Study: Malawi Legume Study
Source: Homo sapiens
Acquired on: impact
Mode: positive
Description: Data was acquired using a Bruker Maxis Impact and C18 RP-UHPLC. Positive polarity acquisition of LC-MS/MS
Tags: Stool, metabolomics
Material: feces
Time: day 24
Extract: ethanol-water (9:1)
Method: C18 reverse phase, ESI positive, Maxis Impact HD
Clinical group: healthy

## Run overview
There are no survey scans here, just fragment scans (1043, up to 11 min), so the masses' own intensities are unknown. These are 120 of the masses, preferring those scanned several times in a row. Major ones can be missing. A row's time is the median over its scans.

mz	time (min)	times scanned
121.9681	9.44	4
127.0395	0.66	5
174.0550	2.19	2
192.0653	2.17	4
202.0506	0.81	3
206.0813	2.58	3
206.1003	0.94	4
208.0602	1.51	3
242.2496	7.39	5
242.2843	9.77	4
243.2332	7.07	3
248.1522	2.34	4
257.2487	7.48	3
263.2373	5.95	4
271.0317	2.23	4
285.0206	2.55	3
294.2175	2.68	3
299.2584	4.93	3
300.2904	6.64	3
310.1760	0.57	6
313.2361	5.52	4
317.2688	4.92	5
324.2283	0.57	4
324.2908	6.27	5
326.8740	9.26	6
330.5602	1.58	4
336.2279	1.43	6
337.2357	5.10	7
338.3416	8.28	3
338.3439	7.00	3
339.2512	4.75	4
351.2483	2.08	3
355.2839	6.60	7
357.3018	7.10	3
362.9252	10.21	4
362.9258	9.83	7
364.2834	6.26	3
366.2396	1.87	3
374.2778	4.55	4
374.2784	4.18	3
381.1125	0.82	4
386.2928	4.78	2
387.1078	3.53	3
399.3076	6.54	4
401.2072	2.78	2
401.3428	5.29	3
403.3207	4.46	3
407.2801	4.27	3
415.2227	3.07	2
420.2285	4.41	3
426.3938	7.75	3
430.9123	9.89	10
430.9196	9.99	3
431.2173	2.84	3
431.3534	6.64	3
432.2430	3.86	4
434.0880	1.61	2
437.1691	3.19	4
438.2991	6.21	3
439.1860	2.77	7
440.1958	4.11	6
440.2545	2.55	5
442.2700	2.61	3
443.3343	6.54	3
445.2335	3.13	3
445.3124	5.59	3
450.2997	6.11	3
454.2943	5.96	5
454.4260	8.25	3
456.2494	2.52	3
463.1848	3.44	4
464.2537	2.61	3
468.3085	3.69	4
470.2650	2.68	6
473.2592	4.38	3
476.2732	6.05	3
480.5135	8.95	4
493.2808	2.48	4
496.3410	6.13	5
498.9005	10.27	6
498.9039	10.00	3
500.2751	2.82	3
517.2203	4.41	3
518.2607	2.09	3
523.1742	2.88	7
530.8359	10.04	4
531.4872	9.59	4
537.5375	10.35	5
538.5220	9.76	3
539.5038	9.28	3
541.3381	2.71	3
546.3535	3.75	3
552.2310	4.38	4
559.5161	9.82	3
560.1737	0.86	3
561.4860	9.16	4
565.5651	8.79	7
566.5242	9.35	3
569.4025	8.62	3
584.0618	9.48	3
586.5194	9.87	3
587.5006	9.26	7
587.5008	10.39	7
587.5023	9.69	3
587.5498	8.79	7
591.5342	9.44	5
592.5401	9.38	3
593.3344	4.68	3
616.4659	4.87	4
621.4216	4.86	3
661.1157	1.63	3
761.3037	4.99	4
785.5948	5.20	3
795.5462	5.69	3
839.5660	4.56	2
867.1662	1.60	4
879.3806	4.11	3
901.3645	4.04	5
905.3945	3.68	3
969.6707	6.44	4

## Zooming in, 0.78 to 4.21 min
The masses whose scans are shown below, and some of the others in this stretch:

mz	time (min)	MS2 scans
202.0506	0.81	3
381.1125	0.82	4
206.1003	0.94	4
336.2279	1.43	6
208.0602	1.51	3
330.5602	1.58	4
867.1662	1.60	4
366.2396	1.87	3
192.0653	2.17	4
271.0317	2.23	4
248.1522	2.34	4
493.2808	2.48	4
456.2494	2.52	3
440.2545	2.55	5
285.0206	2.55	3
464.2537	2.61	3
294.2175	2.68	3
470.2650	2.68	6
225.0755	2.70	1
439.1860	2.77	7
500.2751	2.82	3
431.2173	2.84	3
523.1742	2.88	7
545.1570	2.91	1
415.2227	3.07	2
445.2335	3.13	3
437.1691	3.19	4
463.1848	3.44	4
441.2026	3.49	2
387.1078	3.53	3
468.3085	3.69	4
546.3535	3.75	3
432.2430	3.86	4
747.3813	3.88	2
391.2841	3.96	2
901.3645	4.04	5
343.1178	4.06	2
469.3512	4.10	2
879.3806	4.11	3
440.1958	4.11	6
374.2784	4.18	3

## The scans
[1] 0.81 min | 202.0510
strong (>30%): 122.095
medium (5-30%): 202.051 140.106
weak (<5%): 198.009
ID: Tentatively Cyclamate, O=S(=O)(O)NC1CCCCC1 (C6H13NO3S, [M+Na]+). (p = 0.68). Likely class: Organic sulfuric acids and derivatives. This scan alone may not settle the call.
Chance of each structure for C6H13NO3S [M+Na]+: Cyclamate, O=S(=O)(O)NC1CCCCC1, p=0.68 | other, p=0.32
Peak assignments: 122.095 = C6H13NNa+ | 202.051 = C6H13NNaO3S+ precursor

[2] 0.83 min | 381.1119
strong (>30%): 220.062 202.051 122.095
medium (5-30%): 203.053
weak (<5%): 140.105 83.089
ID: Comes out with scan 1, and the two masses fit one molecule, C6H13NO3S, as [M+Na]+ there and [2M+Na]+ here. So this ion is probably C12H26N2NaO6S2+.
Peak assignments: 122.095 = C6H13NNa+ | 140.105 = C6H15NNaO+ | 220.062 = C6H15NNaO4S+

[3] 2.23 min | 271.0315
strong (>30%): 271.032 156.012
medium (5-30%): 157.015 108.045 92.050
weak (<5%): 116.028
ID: [M+H]+ of sulfamethizole (C9H10N4O2S2); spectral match. Cc1nnc(NS(=O)(=O)c2ccc(N)cc2)s1.
Peak assignments: 92.050 = C6H6N+ (*c1ccc(N)cc1) | 108.045 = C6H6NO+ | 116.028 = C3H6N3S+ | 156.012 = C6H6NO2S+ (*S(=O)(=O)c1ccc(N)cc1) | 271.032 = C9H11N4O2S2+ precursor

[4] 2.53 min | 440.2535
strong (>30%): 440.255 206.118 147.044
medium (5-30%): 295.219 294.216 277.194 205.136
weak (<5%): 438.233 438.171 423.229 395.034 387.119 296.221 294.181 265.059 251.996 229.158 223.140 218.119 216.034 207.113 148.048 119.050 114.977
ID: C25H34N3O4+; most likely C25H33N3O4 as [M+H]+. No structure assigned. (p = 0.95). Likely class: Cinnamic acids and derivatives.
Chance of each structure for C25H33N3O4 [M+H]+: NCCCCN(CCCNC(=O)CCc1ccc(O)cc1)C(=O)C=Cc1ccc(O)cc1 (in silico), p=0.13 | O=C(C=Cc1ccc(O)cc1)NCCCCNCCCNC(=O)CCc1ccc(O)cc1 (in silico), p=0.09 | other, p=0.78
Peak assignments: 119.050 = C8H7O+ | 147.044 = C9H7O2+ | 206.118 = C12H16NO2+ | 207.113 = C11H15N2O2+ | 218.119 = C13H16NO2+ | 277.194 = C21H25+ | 294.181 = C15H24N3O3+ | 294.216 = C16H28N3O2+ | 295.219 = C20H27N2+ | 423.229 = C25H31N2O4+ | 440.255 = C25H34N3O4+ precursor

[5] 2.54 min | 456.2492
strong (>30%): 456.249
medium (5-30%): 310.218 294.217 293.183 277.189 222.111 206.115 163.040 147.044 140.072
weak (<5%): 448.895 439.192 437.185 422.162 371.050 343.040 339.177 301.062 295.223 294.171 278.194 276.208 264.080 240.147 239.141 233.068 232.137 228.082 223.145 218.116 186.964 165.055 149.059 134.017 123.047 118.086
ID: C25H34N3O5+; most likely C25H33N3O5 as [M+H]+. No structure assigned. (p = 0.93).
Peak assignments: 118.086 = C5H12NO2+ | 147.044 = C9H7O2+ | 149.059 = C9H9O2+ | 165.055 = C9H9O3+ | 222.111 = C12H16NO3+ | 223.145 = C12H19N2O2+ | 228.082 = C17H10N+ | 276.208 = C16H26N3O+ | 277.189 = C16H25N2O2+ | 294.171 = C16H24NO4+ | 294.217 = C16H28N3O2+ | 310.218 = C21H28NO+ | 456.249 = C25H34N3O5+ precursor

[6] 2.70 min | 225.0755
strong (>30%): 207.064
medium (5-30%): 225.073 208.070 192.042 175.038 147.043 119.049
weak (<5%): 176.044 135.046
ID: [M+H]+ of C11H12O5. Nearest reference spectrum Sinapic acid, COc1cc(C=CC(=O)O)cc(OC)c1O; the fit is partial, so an isomer is as likely.
Peak assignments: 119.049 = C8H7O+ | 147.043 = C9H7O2+ | 175.038 = C10H7O3+ | 207.064 = C11H11O4+

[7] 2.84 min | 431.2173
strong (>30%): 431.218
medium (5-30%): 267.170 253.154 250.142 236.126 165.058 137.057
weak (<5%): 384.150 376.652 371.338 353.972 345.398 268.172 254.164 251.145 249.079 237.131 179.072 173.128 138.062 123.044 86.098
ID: C23H31N2O6+; most likely C23H30N2O6 as [M+H]+. No structure assigned. (p = 0.97). Likely class: Phenols.
Chance of each structure for C23H30N2O6 [M+H]+: COc1cc(CCC(=O)NCCCCNC(=O)CCc2ccc(O)c(O)c2)ccc1O (in silico), p=0.19 | COc1ccc(CCC(=O)NCCCCNC(=O)CCc2ccc(O)c(O)c2)cc1O (in silico), p=0.04 | other, p=0.77
Peak assignments: 123.044 = C7H7O2+ | 137.057 = C3H9N2O4+ | 173.128 = C8H17N2O2+ | 250.142 = C14H20NO3+ | 253.154 = C13H21N2O3+ | 267.170 = C14H23N2O3+ | 431.218 = C23H31N2O6+ precursor

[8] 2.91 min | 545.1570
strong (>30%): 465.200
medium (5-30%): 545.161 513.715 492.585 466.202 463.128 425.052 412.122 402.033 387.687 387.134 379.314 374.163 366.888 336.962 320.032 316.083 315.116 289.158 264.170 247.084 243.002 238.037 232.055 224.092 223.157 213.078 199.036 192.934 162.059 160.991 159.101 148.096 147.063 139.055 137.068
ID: C24H30N2NaO9S+; most likely C24H30N2O9S as [M+Na]+. No structure assigned. (p = 0.91). Likely class: Cinnamic acids and derivatives. Another ion of the same compound would help confirm this.
Peak assignments: 137.068 = C5H10N2NaO+ | 159.101 = C8H15O3+ | 160.991 = C5H5O4S+ | 162.059 = C6H12NO2S+ | 213.078 = C7H17O5S+ | 224.092 = C11H14NO4+ | 247.084 = C14H12N2NaO+ | 465.200 = C24H30N2NaO6+ | 545.161 = C24H30N2NaO9S+ precursor

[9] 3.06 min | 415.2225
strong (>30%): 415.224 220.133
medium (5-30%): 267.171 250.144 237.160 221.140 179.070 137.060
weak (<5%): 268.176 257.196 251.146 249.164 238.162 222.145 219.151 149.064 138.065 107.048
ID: C23H31N2O5+; most likely C23H30N2O5 as [M+H]+. No structure assigned. (p = 0.98). Likely class: Phenols.
Chance of each structure for C23H30N2O5 [M+H]+: COc1cc(CCC(=O)NCCCCNC(=O)CCc2ccc(O)cc2)ccc1O (in silico), p=0.20 | other, p=0.80
Peak assignments: 107.048 = C7H7O+ | 137.060 = C8H9O2+ | 179.070 = C10H11O3+ | 220.133 = C13H18NO2+ | 237.160 = C13H21N2O2+ | 249.164 = C19H21+ | 250.144 = C14H20NO3+ | 267.171 = C14H23N2O3+

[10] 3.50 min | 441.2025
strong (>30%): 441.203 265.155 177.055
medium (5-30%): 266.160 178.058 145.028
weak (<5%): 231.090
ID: Formula C24H28N2O6, ion [M+H]+. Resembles Diferuloyl putrescine (O(C)c1cc(C=CC(=O)NCCCCNC(=O)C=Cc2ccc(O)c(OC)c2)ccc1O) but not peak for peak; possibly an isomer. (Phenols).
Peak assignments: 145.028 = C9H5O2+ | 177.055 = C10H9O3+ | 265.155 = C14H21N2O3+ | 441.203 = C24H29N2O6+ precursor

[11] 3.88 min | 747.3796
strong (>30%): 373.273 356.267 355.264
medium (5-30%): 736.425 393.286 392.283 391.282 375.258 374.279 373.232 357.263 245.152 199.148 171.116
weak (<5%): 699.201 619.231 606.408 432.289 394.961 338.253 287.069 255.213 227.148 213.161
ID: C36H59O16+; most likely C36H58O16 as [M+H]+. No structure assigned. (p = 0.95). Likely class: Steroids and steroid derivatives.
Chance of each structure for C36H58O16 [M+H]+: CC(CCC(=O)O)C1CCC2C3C(O)CC4CC(OC5OC(C(=O)O)C(OC6OC(CO)C(O)C(O)C6O)C(O)C5O)CCC4(C)C3CC(O)C12C (in silico), p=0.09 | CC(CCC(=O)O)C1CCC2C3C(O)CC4CC(OC5OC(C(=O)O)C(O)C(OC6OC(CO)C(O)C(O)C6O)C5O)CCC4(C)C3CC(O)C12C (in silico), p=0.07 | other, p=0.84
Peak assignments: 171.116 = C13H15+ | 199.148 = C15H19+ | 245.152 = C16H21O2+ | 255.213 = C19H27+ | 287.069 = C19H11O3+ | 355.264 = C24H35O2+ | 357.263 = C20H37O5+ | 373.273 = C24H37O3+ | 391.282 = C24H39O4+

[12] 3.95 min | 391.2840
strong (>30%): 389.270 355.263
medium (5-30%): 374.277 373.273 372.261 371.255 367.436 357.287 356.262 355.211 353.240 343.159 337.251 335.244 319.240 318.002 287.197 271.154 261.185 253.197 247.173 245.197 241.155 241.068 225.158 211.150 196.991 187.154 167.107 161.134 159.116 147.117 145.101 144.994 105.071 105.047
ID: The ion is C24H39O4+. (p = 1.00).
Peak assignments: 105.071 = C8H9+ | 145.101 = C11H13+ | 147.117 = C11H15+ | 159.116 = C12H15+ | 161.134 = C12H17+ | 167.107 = C10H15O2+ | 261.185 = C17H25O2+ | 319.240 = C24H31+ | 337.251 = C24H33O+ | 355.263 = C24H35O2+ | 373.273 = C24H37O3+

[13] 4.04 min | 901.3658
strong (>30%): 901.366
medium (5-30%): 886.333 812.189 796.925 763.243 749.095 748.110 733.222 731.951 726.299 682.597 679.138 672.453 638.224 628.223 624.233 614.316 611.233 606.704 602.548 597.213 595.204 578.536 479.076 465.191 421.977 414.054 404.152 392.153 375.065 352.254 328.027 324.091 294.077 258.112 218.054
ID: Tentative composition C48H54N4NaO12+. Another ion of the same compound would help confirm this. (p = 0.73).
Peak assignments: 258.112 = C15H16NO3+ | 733.222 = C40H38NaO12+ | 763.243 = C40H40N2NaO12+ | 901.366 = C48H54N4NaO12+ precursor

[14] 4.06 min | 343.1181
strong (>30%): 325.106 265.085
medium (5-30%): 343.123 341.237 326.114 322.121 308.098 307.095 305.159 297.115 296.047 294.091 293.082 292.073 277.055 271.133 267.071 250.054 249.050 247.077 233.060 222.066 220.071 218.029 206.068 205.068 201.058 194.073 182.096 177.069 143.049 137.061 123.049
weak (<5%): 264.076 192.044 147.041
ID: Tentatively Decarboxylated 8,5'-diferulic acid, COc1cc(C=Cc2cc(C=CC(=O)O)cc(OC)c2O)ccc1O (C19H18O6, [M+H]+). (p = 0.50).
Chance of each structure for C19H18O6 [M+H]+: Decarboxylated 8,5'-diferulic acid, COc1cc(C=Cc2cc(C=CC(=O)O)cc(OC)c2O)ccc1O, p=0.50 | COc1cc(C=Cc2cc(O)c(OC)cc2C=CC(=O)O)ccc1O, p=0.19 | COc1cc(O)c(C=CC(=O)O)c(C=Cc2ccc(OC)c(O)c2)c1, p=0.10 | other, p=0.21
Peak assignments: 137.061 = C8H9O2+ | 143.049 = C10H7O+ | 177.069 = C14H9+ | 233.060 = C16H9O2+ | 247.077 = C17H11O2+ | 265.085 = C17H13O3+ | 271.133 = C17H19O3+ | 293.082 = C18H13O4+ | 307.095 = C19H15O4+ | 325.106 = C19H17O5+

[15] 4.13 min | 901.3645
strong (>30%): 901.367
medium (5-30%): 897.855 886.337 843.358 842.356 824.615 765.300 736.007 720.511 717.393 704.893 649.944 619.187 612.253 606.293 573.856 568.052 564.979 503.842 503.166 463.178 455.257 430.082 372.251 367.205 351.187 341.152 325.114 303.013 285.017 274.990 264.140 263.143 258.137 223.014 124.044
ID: C48H54N4NaO12+; most likely C48H54N4O12 as [M+Na]+. No structure assigned. Another ion of the same compound would help confirm this. (p = 0.77).
Peak assignments: 263.143 = C19H19O+ | 264.140 = C18H18NO+ | 901.367 = C48H54N4NaO12+ precursor

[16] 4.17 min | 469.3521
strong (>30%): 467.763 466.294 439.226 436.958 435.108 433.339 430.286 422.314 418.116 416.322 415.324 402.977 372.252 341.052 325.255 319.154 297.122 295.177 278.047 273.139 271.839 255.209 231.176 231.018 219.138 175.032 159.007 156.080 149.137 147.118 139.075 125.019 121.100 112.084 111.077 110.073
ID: Tentative composition C27H49O6+.

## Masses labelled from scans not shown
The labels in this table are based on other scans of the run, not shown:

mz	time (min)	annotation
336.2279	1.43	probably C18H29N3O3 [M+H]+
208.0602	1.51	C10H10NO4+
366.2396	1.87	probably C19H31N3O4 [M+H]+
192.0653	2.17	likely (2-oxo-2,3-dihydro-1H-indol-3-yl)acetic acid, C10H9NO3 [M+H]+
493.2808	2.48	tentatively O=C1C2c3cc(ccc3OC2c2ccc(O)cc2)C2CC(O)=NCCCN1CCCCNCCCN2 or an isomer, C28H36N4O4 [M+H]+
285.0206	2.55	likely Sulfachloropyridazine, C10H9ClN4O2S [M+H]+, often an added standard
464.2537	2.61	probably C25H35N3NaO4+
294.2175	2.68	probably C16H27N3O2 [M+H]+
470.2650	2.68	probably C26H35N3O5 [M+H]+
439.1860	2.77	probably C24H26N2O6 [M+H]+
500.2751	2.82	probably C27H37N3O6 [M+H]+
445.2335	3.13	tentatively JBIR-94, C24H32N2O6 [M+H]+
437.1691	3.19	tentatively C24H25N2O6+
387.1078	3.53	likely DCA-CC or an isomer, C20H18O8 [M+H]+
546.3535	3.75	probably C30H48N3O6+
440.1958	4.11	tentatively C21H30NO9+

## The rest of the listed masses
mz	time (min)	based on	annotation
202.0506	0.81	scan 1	tentatively Cyclamate, C6H13NO3S [M+Na]+
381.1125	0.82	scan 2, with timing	probably [2M+Na]+ of the molecule that gives 202.0506 (tentatively Cyclamate)
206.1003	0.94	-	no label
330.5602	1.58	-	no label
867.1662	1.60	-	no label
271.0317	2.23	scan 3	putatively sulfamethizole, C9H10N4O2S2 [M+H]+, often an added standard
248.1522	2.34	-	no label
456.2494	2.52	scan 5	probably C25H33N3O5 [M+H]+
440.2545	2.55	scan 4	probably C25H33N3O4 [M+H]+
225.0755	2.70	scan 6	tentatively Sinapic acid or an isomer, C11H12O5 [M+H]+
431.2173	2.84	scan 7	probably C23H30N2O6 [M+H]+
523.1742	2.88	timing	probably [M+H]+ of the molecule that gives 545.1570 (C24H30N2O9S)
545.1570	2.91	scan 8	probably C24H30N2O9S [M+Na]+
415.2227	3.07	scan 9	probably C23H30N2O5 [M+H]+
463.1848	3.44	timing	probably [M+Na]+ of the molecule that gives 441.2026 (tentatively Diferuloyl putrescine or an isomer)
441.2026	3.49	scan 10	tentatively Diferuloyl putrescine or an isomer, C24H28N2O6 [M+H]+
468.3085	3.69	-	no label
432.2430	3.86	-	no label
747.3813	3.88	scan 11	probably C36H58O16 [M+H]+
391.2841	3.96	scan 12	C24H39O4+
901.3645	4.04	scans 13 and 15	probably C48H54N4O12 [M+Na]+
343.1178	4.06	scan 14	tentatively Decarboxylated 8,5'-diferulic acid, C19H18O6 [M+H]+
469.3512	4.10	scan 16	tentatively C27H49O6+
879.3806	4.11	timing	probably [M+H]+ of the molecule that gives 901.3645 (C48H54N4O12)
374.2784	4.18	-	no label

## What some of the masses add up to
- At 0.81 min, 2 masses probably come from one molecule, tentatively Cyclamate (C6H13NO3S): 202.0506 [M+Na]+ and 381.1125 [2M+Na]+.
- At 2.91 min, 2 masses probably come from one molecule, C24H30N2O9S: 545.1570 [M+Na]+ and 523.1742 [M+H]+.
- At 3.49 min, 2 masses probably come from one molecule, tentatively Diferuloyl putrescine or an isomer (C24H28N2O6): 441.2026 [M+H]+ and 463.1848 [M+Na]+.
- At 4.04 min, 2 masses probably come from one molecule, C48H54N4O12: 901.3645 [M+Na]+ and 879.3806 [M+H]+.